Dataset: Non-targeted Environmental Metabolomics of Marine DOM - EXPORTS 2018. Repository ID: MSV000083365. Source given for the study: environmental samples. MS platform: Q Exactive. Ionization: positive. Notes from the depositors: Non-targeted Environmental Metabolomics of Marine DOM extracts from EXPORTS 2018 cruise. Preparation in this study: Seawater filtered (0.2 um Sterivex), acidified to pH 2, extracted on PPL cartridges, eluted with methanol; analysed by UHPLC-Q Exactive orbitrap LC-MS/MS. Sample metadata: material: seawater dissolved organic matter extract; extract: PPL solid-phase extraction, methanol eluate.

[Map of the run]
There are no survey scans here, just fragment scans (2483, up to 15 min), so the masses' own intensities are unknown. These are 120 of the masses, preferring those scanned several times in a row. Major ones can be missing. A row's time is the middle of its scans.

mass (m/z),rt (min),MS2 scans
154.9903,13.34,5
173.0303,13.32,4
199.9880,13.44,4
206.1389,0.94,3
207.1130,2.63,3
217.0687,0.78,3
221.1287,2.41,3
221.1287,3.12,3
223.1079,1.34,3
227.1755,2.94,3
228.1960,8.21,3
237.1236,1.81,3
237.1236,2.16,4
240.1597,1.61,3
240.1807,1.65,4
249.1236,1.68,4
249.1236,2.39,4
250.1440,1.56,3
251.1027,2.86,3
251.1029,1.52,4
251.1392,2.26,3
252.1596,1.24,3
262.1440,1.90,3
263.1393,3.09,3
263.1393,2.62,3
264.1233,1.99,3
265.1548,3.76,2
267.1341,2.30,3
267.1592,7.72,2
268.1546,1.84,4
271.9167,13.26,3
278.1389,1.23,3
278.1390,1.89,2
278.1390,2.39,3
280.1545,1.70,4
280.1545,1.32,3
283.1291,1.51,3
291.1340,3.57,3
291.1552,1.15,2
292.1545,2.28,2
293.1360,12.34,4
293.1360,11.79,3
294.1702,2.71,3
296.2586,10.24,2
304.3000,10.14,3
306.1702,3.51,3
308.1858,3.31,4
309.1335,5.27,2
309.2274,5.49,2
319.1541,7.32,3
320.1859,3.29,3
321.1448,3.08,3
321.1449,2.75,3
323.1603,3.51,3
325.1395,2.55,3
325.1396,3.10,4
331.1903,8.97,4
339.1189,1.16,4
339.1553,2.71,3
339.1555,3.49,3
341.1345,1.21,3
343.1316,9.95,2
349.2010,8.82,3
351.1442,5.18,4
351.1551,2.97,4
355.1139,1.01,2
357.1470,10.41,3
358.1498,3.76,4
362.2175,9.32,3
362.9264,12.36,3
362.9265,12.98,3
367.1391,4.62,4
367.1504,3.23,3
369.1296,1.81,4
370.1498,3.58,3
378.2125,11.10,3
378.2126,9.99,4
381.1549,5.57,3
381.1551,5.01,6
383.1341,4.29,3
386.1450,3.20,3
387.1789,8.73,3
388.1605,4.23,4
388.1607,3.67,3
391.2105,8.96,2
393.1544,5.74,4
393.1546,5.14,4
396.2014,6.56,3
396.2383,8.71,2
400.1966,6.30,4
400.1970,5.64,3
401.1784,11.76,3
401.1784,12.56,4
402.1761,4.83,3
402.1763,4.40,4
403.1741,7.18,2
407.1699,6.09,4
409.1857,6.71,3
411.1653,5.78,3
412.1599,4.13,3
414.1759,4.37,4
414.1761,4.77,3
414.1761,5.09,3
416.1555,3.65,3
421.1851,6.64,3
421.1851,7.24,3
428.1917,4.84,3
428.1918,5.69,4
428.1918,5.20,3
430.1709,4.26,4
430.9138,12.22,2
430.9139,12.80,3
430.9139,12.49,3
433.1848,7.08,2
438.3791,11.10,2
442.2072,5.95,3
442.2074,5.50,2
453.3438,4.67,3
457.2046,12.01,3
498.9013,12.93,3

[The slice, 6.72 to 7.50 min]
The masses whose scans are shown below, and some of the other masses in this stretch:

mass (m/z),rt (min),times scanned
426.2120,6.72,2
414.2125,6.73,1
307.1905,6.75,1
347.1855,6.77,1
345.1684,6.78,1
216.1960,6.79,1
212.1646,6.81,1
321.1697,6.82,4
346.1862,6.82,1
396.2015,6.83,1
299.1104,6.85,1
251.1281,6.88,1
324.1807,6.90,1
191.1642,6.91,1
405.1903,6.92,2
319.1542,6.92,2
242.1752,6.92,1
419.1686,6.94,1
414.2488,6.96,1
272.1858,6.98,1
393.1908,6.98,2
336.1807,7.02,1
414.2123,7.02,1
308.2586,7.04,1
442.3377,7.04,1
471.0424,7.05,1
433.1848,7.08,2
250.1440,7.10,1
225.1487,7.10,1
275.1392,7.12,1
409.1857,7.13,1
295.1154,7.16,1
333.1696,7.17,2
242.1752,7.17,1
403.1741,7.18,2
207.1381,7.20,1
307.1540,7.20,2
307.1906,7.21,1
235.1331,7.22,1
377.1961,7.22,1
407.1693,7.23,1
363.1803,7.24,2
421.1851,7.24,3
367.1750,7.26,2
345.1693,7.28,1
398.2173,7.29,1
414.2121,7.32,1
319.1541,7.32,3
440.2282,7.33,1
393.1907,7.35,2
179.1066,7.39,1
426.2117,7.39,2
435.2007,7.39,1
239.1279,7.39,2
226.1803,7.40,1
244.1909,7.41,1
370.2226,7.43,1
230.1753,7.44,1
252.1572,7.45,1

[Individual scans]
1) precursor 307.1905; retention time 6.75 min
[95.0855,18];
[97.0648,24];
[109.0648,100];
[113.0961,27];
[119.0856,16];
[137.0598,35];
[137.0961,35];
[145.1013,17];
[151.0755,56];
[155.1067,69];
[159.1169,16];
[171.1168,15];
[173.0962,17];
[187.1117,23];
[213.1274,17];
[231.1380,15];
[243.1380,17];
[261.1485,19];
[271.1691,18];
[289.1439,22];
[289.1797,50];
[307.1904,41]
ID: The ion is C18H27O4+.
Peaks:
  95.0855 C7H11+
  97.0648 C6H9O+
  109.0648 C7H9O+
  113.0961 C7H13O+
  119.0856 C9H11+
  137.0598 C8H9O2+
  137.0961 C9H13O+
  145.1013 C11H13+
  151.0755 C9H11O2+
  155.1067 C9H15O2+
  159.1169 C12H15+
  171.1168 C13H15+
  173.0962 C12H13O+
  187.1117 C13H15O+
  213.1274 C15H17O+
  231.1380 C15H19O2+ loss of C3H8O2
  243.1380 C16H19O2+
  261.1485 C16H21O3+ loss of C2H6O
  271.1691 C18H23O2+ loss of 2 H2O
  289.1797 C18H25O3+ loss of H2O
  307.1904 C18H27O4+ precursor

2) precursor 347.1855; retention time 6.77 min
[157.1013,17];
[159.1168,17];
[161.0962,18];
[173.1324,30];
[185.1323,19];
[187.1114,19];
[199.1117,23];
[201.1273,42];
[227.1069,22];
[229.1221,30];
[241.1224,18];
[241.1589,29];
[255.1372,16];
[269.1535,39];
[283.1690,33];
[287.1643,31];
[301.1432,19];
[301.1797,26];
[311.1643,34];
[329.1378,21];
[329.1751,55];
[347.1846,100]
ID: The ion is C20H27O5+.
Peaks:
  157.1013 C12H13+
  159.1168 C12H15+
  161.0962 C11H13O+
  173.1324 C13H17+
  185.1323 C14H17+
  187.1114 C13H15O+
  199.1117 C14H15O+
  201.1273 C14H17O+
  227.1069 C15H15O2+
  229.1221 C15H17O2+
  241.1224 C16H17O2+
  241.1589 C17H21O+
  255.1372 C17H19O2+ loss of C3H8O3
  269.1535 C18H21O2+ loss of C2H6O3
  283.1690 C19H23O2+ loss of CH2O2 + H2O
  287.1643 C18H23O3+ loss of C2H4O2
  301.1432 C18H21O4+ loss of C2H6O
  301.1797 C19H25O3+ loss of CH2O2
  311.1643 C20H23O3+ loss of 2 H2O
  329.1751 C20H25O4+ loss of H2O
  347.1846 C20H27O5+ precursor

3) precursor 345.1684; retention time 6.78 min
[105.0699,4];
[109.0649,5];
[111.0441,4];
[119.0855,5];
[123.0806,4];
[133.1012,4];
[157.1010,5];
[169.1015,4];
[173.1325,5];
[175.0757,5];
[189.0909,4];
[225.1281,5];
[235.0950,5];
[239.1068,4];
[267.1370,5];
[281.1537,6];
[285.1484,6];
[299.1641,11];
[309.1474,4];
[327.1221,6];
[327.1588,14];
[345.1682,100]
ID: Mass differences fit H2O to 327.1588, 2 H2O to 309.1474, CH2O2 to 299.1641, C2H4O2 to 285.1484. Low-mass fragments fit 173.1325 C13H17+, 169.1015 C13H13+, 157.1010 C12H13+, 133.1012 C10H13+, 119.0855 C9H11+, 111.0441 C6H7O2+, 109.0649 C7H9O+, 105.0699 C8H9+. No confident formula. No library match.

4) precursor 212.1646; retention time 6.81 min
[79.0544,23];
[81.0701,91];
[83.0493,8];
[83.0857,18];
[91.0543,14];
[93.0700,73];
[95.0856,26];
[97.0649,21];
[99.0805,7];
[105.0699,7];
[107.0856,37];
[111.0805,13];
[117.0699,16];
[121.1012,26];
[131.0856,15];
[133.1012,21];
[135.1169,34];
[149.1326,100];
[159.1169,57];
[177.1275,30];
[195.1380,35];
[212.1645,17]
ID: The ion is C12H22NO2+.
Peaks:
  79.0544 C6H7+
  81.0701 C6H9+
  83.0493 C5H7O+
  83.0857 C6H11+
  91.0543 C7H7+
  93.0700 C7H9+
  95.0856 C7H11+
  97.0649 C6H9O+
  99.0805 C6H11O+
  105.0699 C8H9+
  107.0856 C8H11+
  111.0805 C7H11O+
  117.0699 C9H9+
  121.1012 C9H13+ loss of C3H9NO2
  131.0856 C10H11+
  133.1012 C10H13+
  135.1169 C10H15+ loss of C2H7NO2
  149.1326 C11H17+ loss of CH5NO2
  159.1169 C12H15+ loss of 2 H2O + NH3
  177.1275 C12H17O+ loss of H2O + NH3
  195.1380 C12H19O2+ loss of NH3
  212.1645 C12H22NO2+ precursor

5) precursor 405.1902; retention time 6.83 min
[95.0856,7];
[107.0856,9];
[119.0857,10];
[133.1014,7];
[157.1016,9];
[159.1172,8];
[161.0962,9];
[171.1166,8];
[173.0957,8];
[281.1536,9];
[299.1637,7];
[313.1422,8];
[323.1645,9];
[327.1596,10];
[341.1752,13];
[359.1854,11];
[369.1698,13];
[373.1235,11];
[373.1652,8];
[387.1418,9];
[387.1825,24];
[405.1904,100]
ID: Ion C22H29O7+, likely [M+H]+ of C22H28O7; structure open.
Peaks:
  95.0856 C7H11+
  107.0856 C8H11+
  119.0857 C9H11+
  133.1014 C10H13+
  157.1016 C12H13+
  159.1172 C12H15+
  161.0962 C11H13O+
  171.1166 C13H15+
  173.0957 C12H13O+
  281.1536 C19H21O2+
  299.1637 C19H23O3+
  323.1645 C21H23O3+
  327.1596 C20H23O4+ loss of C2H6O3
  341.1752 C21H25O4+ loss of CH2O2 + H2O
  359.1854 C21H27O5+ loss of CH2O2
  369.1698 C22H25O5+ loss of 2 H2O
  373.1652 C21H25O6+ loss of CH4O
  405.1904 C22H29O7+ precursor

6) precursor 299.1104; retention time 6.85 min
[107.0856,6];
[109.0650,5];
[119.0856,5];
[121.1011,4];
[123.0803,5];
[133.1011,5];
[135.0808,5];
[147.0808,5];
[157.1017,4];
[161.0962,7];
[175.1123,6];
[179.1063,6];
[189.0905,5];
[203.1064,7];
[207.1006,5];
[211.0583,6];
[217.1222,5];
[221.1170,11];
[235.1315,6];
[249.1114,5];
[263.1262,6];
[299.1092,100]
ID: Best ion formula, uncertain: C12H20NaO7+. This scan alone may not settle the call.
Structure candidates for C12H20O7 [M+Na]+, most likely first:
  Triethyl citrate, CCOC(=O)CC(O)(CC(=O)OCC)C(=O)OCC (0.24)
  none of these (0.76)
Peaks:
  107.0856 C8H11+
  109.0650 C7H9O+
  119.0856 C9H11+
  121.1011 C9H13+
  133.1011 C10H13+
  135.0808 C9H11O+
  147.0808 C10H11O+
  157.1017 C12H13+
  161.0962 C11H13O+
  179.1063 C11H15O2+
  211.0583 C8H12NaO5+ loss of C4H8O2
  299.1092 C12H20NaO7+ precursor

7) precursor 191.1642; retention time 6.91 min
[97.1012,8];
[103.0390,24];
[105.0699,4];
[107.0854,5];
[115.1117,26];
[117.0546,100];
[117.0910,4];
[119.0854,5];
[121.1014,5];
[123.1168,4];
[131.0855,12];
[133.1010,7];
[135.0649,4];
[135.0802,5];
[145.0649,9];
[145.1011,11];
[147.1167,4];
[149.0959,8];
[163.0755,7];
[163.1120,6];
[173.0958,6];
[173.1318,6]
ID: Best ion formula, uncertain: C10H23O3+. Some main peaks are unassigned, so the spectrum may be mixed.

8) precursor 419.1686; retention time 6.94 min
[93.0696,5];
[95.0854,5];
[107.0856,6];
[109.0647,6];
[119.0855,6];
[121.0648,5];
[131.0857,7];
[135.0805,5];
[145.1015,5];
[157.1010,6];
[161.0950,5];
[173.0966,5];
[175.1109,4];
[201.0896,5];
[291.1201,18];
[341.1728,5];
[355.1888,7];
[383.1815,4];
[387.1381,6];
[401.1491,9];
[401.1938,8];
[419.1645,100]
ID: Low-mass fragments fit 157.1010 C12H13+, 145.1015 C11H13+, 135.0805 C9H11O+, 131.0857 C10H11+, 121.0648 C8H9O+, 119.0855 C9H11+, 109.0647 C7H9O+, 107.0856 C8H11+, 95.0854 C7H11+, 93.0696 C7H9+. No confident formula. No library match.

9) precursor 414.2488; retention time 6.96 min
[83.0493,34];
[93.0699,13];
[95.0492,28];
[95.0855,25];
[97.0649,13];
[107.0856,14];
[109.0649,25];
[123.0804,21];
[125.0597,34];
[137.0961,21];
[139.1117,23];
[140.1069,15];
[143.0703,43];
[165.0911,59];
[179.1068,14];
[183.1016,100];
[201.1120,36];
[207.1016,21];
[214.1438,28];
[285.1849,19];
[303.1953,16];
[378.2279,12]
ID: The ion is C21H36NO7+.
Peaks:
  83.0493 C5H7O+
  93.0699 C7H9+
  95.0492 C6H7O+
  95.0855 C7H11+
  97.0649 C6H9O+
  107.0856 C8H11+
  109.0649 C7H9O+
  125.0597 C7H9O2+
  137.0961 C9H13O+
  139.1117 C9H15O+
  140.1069 C8H14NO+
  143.0703 C7H11O3+
  165.0911 C10H13O2+
  179.1068 C11H15O2+
  183.1016 C10H15O3+
  201.1120 C10H17O4+
  207.1016 C12H15O3+
  214.1438 C11H20NO3+
  285.1849 C19H25O2+
  303.1953 C19H27O3+
  378.2279 C21H32NO5+ loss of 2 H2O

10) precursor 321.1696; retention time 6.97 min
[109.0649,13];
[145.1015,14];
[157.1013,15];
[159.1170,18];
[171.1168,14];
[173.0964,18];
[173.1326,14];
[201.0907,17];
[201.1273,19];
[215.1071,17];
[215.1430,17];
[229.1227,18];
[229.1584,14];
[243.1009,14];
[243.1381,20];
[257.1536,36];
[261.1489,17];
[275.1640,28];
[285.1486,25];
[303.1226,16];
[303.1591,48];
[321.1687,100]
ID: The ion is C18H25O5+.
Peaks:
  109.0649 C7H9O+
  145.1015 C11H13+
  157.1013 C12H13+
  159.1170 C12H15+
  171.1168 C13H15+
  173.0964 C12H13O+
  173.1326 C13H17+
  201.0907 C13H13O2+
  201.1273 C14H17O+
  215.1071 C14H15O2+
  215.1430 C15H19O+
  229.1227 C15H17O2+ loss of C3H8O3
  229.1584 C16H21O+ loss of C2H4O4
  243.1009 C15H15O3+
  243.1381 C16H19O2+ loss of C2H6O3
  257.1536 C17H21O2+ loss of CH2O2 + H2O
  261.1489 C16H21O3+ loss of C2H4O2
  275.1640 C17H23O3+ loss of CH2O2
  285.1486 C18H21O3+ loss of 2 H2O
  303.1591 C18H23O4+ loss of H2O
  321.1687 C18H25O5+ precursor

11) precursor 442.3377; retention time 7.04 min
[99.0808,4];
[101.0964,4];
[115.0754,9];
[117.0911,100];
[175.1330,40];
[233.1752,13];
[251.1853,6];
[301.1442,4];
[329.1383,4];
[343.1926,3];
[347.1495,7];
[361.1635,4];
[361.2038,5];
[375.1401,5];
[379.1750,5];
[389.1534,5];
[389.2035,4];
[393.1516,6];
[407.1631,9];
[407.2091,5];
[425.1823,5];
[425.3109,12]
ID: Likely PPG (7), CC(O)COC(C)COC(C)COC(C)COC(C)COC(C)COC(C)CO (C21H44O8, [M+NH4]+).
Structure candidates for C21H44O8 [M+NH4]+, most likely first:
  PPG (7), CC(O)COC(C)COC(C)COC(C)COC(C)COC(C)COC(C)CO (0.71)
  CC(O)COCC(C)OCC(C)OCC(C)OCC(C)OCC(C)OCC(C)O (0.04)
  none of these (0.25)
Peaks:
  99.0808 C6H11O+
  101.0964 C6H13O+
  115.0754 C6H11O2+
  117.0911 C6H13O2+
  175.1330 C9H19O3+
  233.1752 C12H25O4+
  251.1853 C12H27O5+
  425.3109 C21H45O8+ loss of NH3

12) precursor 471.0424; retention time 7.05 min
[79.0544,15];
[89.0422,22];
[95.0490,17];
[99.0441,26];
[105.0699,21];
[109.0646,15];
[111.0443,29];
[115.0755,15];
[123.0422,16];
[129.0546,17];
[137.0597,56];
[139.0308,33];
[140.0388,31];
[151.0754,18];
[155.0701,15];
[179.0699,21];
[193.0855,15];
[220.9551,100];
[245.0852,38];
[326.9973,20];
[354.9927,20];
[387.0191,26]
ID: Low-mass fragments fit 155.0701 C8H11O3+, 151.0754 C9H11O2+, 137.0597 C8H9O2+, 129.0546 C6H9O3+, 115.0755 C6H11O2+, 111.0443 C6H7O2+, 109.0646 C7H9O+, 105.0699 C8H9+, 99.0441 C5H7O2+, 95.0490 C6H7O+, 79.0544 C6H7+. No confident formula. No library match.

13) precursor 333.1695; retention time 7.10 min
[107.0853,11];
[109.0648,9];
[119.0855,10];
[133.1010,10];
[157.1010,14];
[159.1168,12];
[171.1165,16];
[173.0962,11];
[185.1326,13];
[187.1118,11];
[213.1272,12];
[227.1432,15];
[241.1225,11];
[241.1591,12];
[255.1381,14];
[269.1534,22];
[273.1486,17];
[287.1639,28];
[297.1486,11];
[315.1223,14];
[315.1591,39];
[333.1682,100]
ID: The ion is C19H25O5+.
Peaks:
  107.0853 C8H11+
  109.0648 C7H9O+
  119.0855 C9H11+
  133.1010 C10H13+
  157.1010 C12H13+
  159.1168 C12H15+
  171.1165 C13H15+
  173.0962 C12H13O+
  185.1326 C14H17+
  187.1118 C13H15O+
  213.1272 C15H17O+
  227.1432 C16H19O+
  241.1225 C16H17O2+ loss of C3H8O3
  241.1591 C17H21O+ loss of C2H4O4
  255.1381 C17H19O2+ loss of C2H6O3
  269.1534 C18H21O2+ loss of CH2O2 + H2O
  273.1486 C17H21O3+ loss of C2H4O2
  287.1639 C18H23O3+ loss of CH2O2
  297.1486 C19H21O3+ loss of 2 H2O
  315.1591 C19H23O4+ loss of H2O
  333.1682 C19H25O5+ precursor

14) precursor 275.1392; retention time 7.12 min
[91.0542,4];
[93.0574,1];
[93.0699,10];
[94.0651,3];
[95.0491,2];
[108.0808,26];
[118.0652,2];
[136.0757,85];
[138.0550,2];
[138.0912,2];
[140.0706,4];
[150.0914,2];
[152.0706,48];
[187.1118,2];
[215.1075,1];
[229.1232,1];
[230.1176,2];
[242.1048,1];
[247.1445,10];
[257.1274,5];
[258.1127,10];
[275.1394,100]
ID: Ion C15H19N2O3+, likely [M+H]+ of C15H18N2O3; structure open.
Peaks:
  91.0542 C7H7+
  93.0699 C7H9+
  108.0808 C7H10N+
  136.0757 C8H10NO+
  140.0706 C7H10NO2+
  152.0706 C8H10NO2+
  247.1445 C14H19N2O2+ loss of CO
  258.1127 C15H16NO3+ loss of NH3
  275.1394 C15H19N2O3+ precursor

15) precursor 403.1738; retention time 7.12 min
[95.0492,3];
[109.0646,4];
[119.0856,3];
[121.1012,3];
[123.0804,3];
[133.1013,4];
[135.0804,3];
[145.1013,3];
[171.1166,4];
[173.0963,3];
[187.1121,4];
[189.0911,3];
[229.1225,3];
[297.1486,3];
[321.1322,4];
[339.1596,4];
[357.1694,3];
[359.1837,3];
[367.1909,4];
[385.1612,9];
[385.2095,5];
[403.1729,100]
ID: Reads as calcium adduct ion (CaC17H33NO5S+).

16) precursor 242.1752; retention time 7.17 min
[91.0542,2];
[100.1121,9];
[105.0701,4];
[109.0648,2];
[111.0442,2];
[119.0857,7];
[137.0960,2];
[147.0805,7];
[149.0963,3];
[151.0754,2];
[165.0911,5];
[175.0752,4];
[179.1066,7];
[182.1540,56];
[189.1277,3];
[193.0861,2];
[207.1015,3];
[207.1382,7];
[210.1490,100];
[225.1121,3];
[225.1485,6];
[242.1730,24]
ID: The ion is C13H24NO3+.
Peaks:
  100.1121 C6H14N+
  105.0701 C8H9+
  119.0857 C9H11+
  147.0805 C10H11O+
  165.0911 C10H13O2+
  179.1066 C11H15O2+
  182.1540 C11H20NO+ loss of C2H4O2
  207.1382 C13H19O2+ loss of H2O + NH3
  210.1490 C12H20NO2+ loss of CH4O
  225.1485 C13H21O3+ loss of NH3
  242.1730 C13H24NO3+ precursor

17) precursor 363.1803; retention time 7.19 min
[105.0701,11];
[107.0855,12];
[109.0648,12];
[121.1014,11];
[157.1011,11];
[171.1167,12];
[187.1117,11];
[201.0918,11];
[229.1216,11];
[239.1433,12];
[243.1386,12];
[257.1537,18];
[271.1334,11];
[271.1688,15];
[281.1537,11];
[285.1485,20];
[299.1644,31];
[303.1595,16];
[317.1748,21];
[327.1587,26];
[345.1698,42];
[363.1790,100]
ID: Ion C20H27O6+, likely [M+H]+ of C20H26O6; structure open.
Peaks:
  105.0701 C8H9+
  107.0855 C8H11+
  109.0648 C7H9O+
  121.1014 C9H13+
  157.1011 C12H13+
  171.1167 C13H15+
  187.1117 C13H15O+
  201.0918 C13H13O2+
  229.1216 C15H17O2+
  239.1433 C17H19O+
  243.1386 C16H19O2+
  257.1537 C17H21O2+
  271.1334 C17H19O3+ loss of C3H8O3
  271.1688 C18H23O2+ loss of C2H4O4
  281.1537 C19H21O2+
  285.1485 C18H21O3+ loss of C2H6O3
  299.1644 C19H23O3+ loss of CH2O2 + H2O
  303.1595 C18H23O4+ loss of C2H4O2
  317.1748 C19H25O4+ loss of CH2O2
  327.1587 C20H23O4+ loss of 2 H2O
  345.1698 C20H25O5+ loss of H2O
  363.1790 C20H27O6+ precursor

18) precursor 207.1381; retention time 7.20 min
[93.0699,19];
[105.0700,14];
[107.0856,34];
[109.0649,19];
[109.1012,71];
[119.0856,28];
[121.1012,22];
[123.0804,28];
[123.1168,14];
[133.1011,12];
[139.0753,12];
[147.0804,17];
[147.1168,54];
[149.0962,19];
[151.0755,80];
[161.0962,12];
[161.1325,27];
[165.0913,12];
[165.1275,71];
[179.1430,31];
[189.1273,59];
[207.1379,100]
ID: The ion is C13H19O2+.
Peaks:
  93.0699 C7H9+
  105.0700 C8H9+
  107.0856 C8H11+
  109.0649 C7H9O+ loss of C6H10O
  109.1012 C8H13+ loss of C5H6O2
  119.0856 C9H11+ loss of C4H8O2
  121.1012 C9H13+ loss of C4H6O2
  123.1168 C9H15+ loss of C4H4O2
  133.1011 C10H13+ loss of C3H6O2
  139.0753 C8H11O2+ loss of C5H8
  147.0804 C10H11O+ loss of C3H8O
  147.1168 C11H15+ loss of C2H4O2
  149.0962 C10H13O+ loss of C3H6O
  151.0755 C9H11O2+ loss of C4H8
  161.0962 C11H13O+ loss of C2H6O
  161.1325 C12H17+ loss of CH2O2
  165.0913 C10H13O2+ loss of C3H6
  165.1275 C11H17O+ loss of C2H2O
  179.1430 C12H19O+ loss of CO
  189.1273 C13H17O+ loss of H2O
  207.1379 C13H19O2+ precursor

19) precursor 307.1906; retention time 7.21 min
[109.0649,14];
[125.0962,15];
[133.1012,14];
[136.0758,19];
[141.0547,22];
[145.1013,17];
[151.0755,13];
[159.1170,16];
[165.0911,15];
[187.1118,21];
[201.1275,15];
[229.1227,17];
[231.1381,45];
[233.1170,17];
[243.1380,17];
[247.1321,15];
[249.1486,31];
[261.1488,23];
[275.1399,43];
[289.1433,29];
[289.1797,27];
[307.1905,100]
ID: The ion is C18H27O4+.
Peaks:
  109.0649 C7H9O+
  125.0962 C8H13O+
  133.1012 C10H13+
  141.0547 C7H9O3+
  145.1013 C11H13+
  151.0755 C9H11O2+
  159.1170 C12H15+
  165.0911 C10H13O2+
  187.1118 C13H15O+
  201.1275 C14H17O+
  229.1227 C15H17O2+
  231.1381 C15H19O2+ loss of C3H8O2
  233.1170 C14H17O3+ loss of C4H10O
  243.1380 C16H19O2+
  247.1321 C15H19O3+ loss of C3H8O
  249.1486 C15H21O3+ loss of C3H6O
  261.1488 C16H21O3+ loss of C2H6O
  289.1797 C18H25O3+ loss of H2O
  307.1905 C18H27O4+ precursor

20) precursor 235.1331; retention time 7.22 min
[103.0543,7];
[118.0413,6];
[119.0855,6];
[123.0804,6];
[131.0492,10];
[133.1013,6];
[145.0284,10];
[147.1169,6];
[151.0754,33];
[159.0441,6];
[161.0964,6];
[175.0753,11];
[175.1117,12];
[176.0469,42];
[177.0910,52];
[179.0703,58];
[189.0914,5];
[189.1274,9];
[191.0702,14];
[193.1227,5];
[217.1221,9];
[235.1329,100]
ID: The ion is C14H19O3+.
Peaks:
  103.0543 C8H7+
  118.0413 C8H6O+•
  119.0855 C9H11+
  131.0492 C9H7O+
  133.1013 C10H13+
  147.1169 C11H15+ loss of C3H4O3
  151.0754 C9H11O2+ loss of C5H8O
  161.0964 C11H13O+ loss of C3H6O2
  175.0753 C11H11O2+ loss of C3H8O
  175.1117 C12H15O+ loss of C2H4O2
  177.0910 C11H13O2+ loss of C3H6O
  179.0703 C10H11O3+ loss of C4H8
  189.0914 C12H13O2+ loss of C2H6O
  189.1274 C13H17O+ loss of CH2O2
  191.0702 C11H11O3+ loss of C3H8
  193.1227 C12H17O2+ loss of C2H2O
  217.1221 C14H17O2+ loss of H2O
  235.1329 C14H19O3+ precursor

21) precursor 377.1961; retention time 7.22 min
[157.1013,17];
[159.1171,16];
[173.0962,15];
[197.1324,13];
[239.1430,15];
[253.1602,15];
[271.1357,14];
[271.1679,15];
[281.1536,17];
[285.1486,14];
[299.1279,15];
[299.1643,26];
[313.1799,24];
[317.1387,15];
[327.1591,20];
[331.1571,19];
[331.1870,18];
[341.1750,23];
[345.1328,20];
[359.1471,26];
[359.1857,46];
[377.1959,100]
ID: Ion C21H29O6+, likely [M+H]+ of C21H28O6; structure open.
Peaks:
  157.1013 C12H13+
  159.1171 C12H15+
  173.0962 C12H13O+
  197.1324 C15H17+
  239.1430 C17H19O+
  281.1536 C19H21O2+
  285.1486 C18H21O3+ loss of C3H8O3
  299.1279 C18H19O4+
  299.1643 C19H23O3+ loss of C2H6O3
  313.1799 C20H25O3+ loss of CH2O2 + H2O
  317.1387 C18H21O5+ loss of C3H8O
  327.1591 C20H23O4+
  341.1750 C21H25O4+ loss of 2 H2O
  359.1857 C21H27O5+ loss of H2O
  377.1959 C21H29O6+ precursor

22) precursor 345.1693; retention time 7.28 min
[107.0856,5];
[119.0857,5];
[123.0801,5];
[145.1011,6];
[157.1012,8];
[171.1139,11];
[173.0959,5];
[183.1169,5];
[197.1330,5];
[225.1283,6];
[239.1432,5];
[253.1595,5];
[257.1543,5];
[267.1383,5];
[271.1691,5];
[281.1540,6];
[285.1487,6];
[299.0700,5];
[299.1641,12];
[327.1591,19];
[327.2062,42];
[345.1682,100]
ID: Best ion formula, uncertain: C20H25O5+.
Peaks:
  107.0856 C8H11+
  119.0857 C9H11+
  145.1011 C11H13+
  157.1012 C12H13+
  173.0959 C12H13O+
  183.1169 C14H15+
  197.1330 C15H17+
  225.1283 C16H17O+
  239.1432 C17H19O+
  253.1595 C18H21O+ loss of C2H4O4
  257.1543 C17H21O2+ loss of C3H4O3
  267.1383 C18H19O2+ loss of C2H6O3
  271.1691 C18H23O2+ loss of C2H2O3
  281.1540 C19H21O2+ loss of CH2O2 + H2O
  285.1487 C18H21O3+ loss of C2H4O2
  299.1641 C19H23O3+ loss of CH2O2
  327.1591 C20H23O4+ loss of H2O
  345.1682 C20H25O5+ precursor

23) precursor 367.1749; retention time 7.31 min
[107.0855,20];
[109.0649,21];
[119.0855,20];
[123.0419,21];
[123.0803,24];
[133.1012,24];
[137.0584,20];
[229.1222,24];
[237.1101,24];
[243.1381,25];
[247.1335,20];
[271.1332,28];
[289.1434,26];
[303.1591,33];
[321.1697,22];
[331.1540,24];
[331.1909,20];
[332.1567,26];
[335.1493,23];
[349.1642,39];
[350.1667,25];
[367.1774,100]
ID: Ion C19H27O7+, likely [M+H]+ of C19H26O7; structure open.
Peaks:
  107.0855 C8H11+
  109.0649 C7H9O+
  119.0855 C9H11+
  133.1012 C10H13+
  229.1222 C15H17O2+
  243.1381 C16H19O2+
  247.1335 C15H19O3+
  271.1332 C17H19O3+
  289.1434 C17H21O4+ loss of C2H6O3
  303.1591 C18H23O4+ loss of CH2O2 + H2O
  321.1697 C18H25O5+ loss of CH2O2
  331.1540 C19H23O5+ loss of 2 H2O
  335.1493 C18H23O6+ loss of CH4O
  349.1642 C19H25O6+ loss of H2O
  367.1774 C19H27O7+ precursor

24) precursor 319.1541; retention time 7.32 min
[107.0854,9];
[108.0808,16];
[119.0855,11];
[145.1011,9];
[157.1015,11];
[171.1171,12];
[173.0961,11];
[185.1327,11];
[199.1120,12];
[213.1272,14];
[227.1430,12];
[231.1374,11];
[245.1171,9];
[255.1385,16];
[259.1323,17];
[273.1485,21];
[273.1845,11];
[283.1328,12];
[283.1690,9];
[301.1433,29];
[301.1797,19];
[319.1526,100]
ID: The ion is C18H23O5+.
Structure candidates for C18H22O5 [M+H]+, most likely first:
  Laurycolactone A, CC1=CC(=O)C2(C)C1CC(=O)C1(C)C3C(=O)OC(C3C)C(O)C21 (0.25)
  CC12CCC3C(CCC45OC4C(=O)C4OC4C35O)C1CCC2=O (0.04)
  none of these (0.71)
Peaks:
  107.0854 C8H11+
  119.0855 C9H11+
  145.1011 C11H13+
  157.1015 C12H13+
  171.1171 C13H15+
  173.0961 C12H13O+
  185.1327 C14H17+
  199.1120 C14H15O+
  213.1272 C15H17O+
  227.1430 C16H19O+ loss of C2H4O4
  231.1374 C15H19O2+ loss of C3H4O3
  245.1171 C15H17O3+ loss of C3H6O2
  255.1385 C17H19O2+ loss of CH2O2 + H2O
  259.1323 C16H19O3+ loss of C2H4O2
  273.1485 C17H21O3+ loss of CH2O2
  283.1328 C18H19O3+ loss of 2 H2O
  301.1433 C18H21O4+ loss of H2O
  319.1526 C18H23O5+ precursor

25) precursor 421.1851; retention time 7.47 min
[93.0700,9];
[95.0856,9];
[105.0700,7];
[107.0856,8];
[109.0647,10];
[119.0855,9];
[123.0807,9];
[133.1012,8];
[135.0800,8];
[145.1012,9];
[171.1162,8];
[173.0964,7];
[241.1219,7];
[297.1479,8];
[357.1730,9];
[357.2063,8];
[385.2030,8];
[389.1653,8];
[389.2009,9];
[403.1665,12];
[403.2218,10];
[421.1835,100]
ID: Best ion formula, uncertain: C22H29O8+.
Peaks:
  93.0700 C7H9+
  95.0856 C7H11+
  105.0700 C8H9+
  107.0856 C8H11+
  109.0647 C7H9O+
  119.0855 C9H11+
  133.1012 C10H13+
  135.0800 C9H11O+
  145.1012 C11H13+
  171.1162 C13H15+
  173.0964 C12H13O+
  241.1219 C16H17O2+
  297.1479 C19H21O3+
  421.1835 C22H29O8+ precursor

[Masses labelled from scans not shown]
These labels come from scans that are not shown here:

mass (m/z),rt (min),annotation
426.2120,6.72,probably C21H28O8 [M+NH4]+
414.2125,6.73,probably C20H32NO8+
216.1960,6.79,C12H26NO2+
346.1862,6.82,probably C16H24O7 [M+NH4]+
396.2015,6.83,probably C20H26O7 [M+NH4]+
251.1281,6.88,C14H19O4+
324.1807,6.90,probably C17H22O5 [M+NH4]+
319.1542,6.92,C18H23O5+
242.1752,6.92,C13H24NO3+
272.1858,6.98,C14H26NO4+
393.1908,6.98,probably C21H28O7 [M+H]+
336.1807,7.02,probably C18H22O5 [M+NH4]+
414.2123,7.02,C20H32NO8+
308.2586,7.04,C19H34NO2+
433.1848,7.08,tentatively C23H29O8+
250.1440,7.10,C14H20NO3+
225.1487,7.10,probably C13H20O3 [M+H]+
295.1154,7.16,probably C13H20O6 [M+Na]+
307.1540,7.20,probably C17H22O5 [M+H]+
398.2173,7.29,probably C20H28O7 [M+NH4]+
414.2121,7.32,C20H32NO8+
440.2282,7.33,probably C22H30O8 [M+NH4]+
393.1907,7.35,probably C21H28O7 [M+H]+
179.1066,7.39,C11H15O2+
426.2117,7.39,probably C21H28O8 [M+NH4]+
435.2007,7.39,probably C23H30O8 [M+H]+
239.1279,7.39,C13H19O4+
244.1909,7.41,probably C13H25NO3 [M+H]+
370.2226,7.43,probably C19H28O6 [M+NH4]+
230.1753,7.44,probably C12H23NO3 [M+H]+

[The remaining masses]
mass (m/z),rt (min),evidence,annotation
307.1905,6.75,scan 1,C18H27O4+
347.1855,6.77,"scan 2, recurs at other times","C20H27O5+ (perhaps background, or a peak's tail)"
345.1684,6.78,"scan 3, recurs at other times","unlabelled (perhaps background, or a peak's tail)"
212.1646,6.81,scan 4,C12H22NO2+
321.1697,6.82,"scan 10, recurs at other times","C18H25O5+ (perhaps background, or a peak's tail)"
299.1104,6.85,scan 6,tentatively C12H20NaO7+
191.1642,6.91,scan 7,tentatively C10H23O3+ (the spectrum may be mixed)
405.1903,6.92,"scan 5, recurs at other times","probably C22H28O7 [M+H]+ (perhaps background, or a peak's tail)"
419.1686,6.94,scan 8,unlabelled
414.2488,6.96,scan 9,C21H36NO7+
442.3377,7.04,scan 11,"likely PPG (7), C21H44O8 [M+NH4]+, usually a lab contaminant"
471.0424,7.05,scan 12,unlabelled
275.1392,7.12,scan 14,probably C15H18N2O3 [M+H]+
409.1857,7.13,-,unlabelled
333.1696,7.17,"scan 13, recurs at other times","C19H25O5+ (perhaps background, or a peak's tail)"
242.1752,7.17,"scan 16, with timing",probably [M+NH4]+ of the molecule that gives 225.1487 (C13H20O3)
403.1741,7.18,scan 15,probably a calcium adduct ion
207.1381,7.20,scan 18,C13H19O2+
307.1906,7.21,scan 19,C18H27O4+
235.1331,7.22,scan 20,C14H19O3+
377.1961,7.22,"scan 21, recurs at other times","probably C21H28O6 [M+H]+ (perhaps background, or a peak's tail)"
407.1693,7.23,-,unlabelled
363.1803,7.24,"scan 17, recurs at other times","probably C20H26O6 [M+H]+ (perhaps background, or a peak's tail)"
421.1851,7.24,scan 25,tentatively C22H29O8+
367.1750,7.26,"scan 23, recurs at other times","probably C19H26O7 [M+H]+ (perhaps background, or a peak's tail)"
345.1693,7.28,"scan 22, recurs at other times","tentatively C20H25O5+ (perhaps background, or a peak's tail)"
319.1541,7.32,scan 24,C18H23O5+
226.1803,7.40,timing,probably [M+H-H2O]+ of the molecule that gives 244.1909 (C13H25NO3)
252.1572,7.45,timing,probably [M+Na]+ of the molecule that gives 230.1753 (C12H23NO3)

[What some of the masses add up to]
- At 7.10 min, 2 masses probably come from one molecule, C13H20O3: 225.1487 [M+H]+ and 242.1752 [M+NH4]+.
- At 7.41 min, 2 masses probably come from one molecule, C13H25NO3: 244.1909 [M+H]+ and 226.1803 [M+H-H2O]+.
- At 7.44 min, 2 masses probably come from one molecule, C12H23NO3: 230.1753 [M+H]+ and 252.1572 [M+Na]+.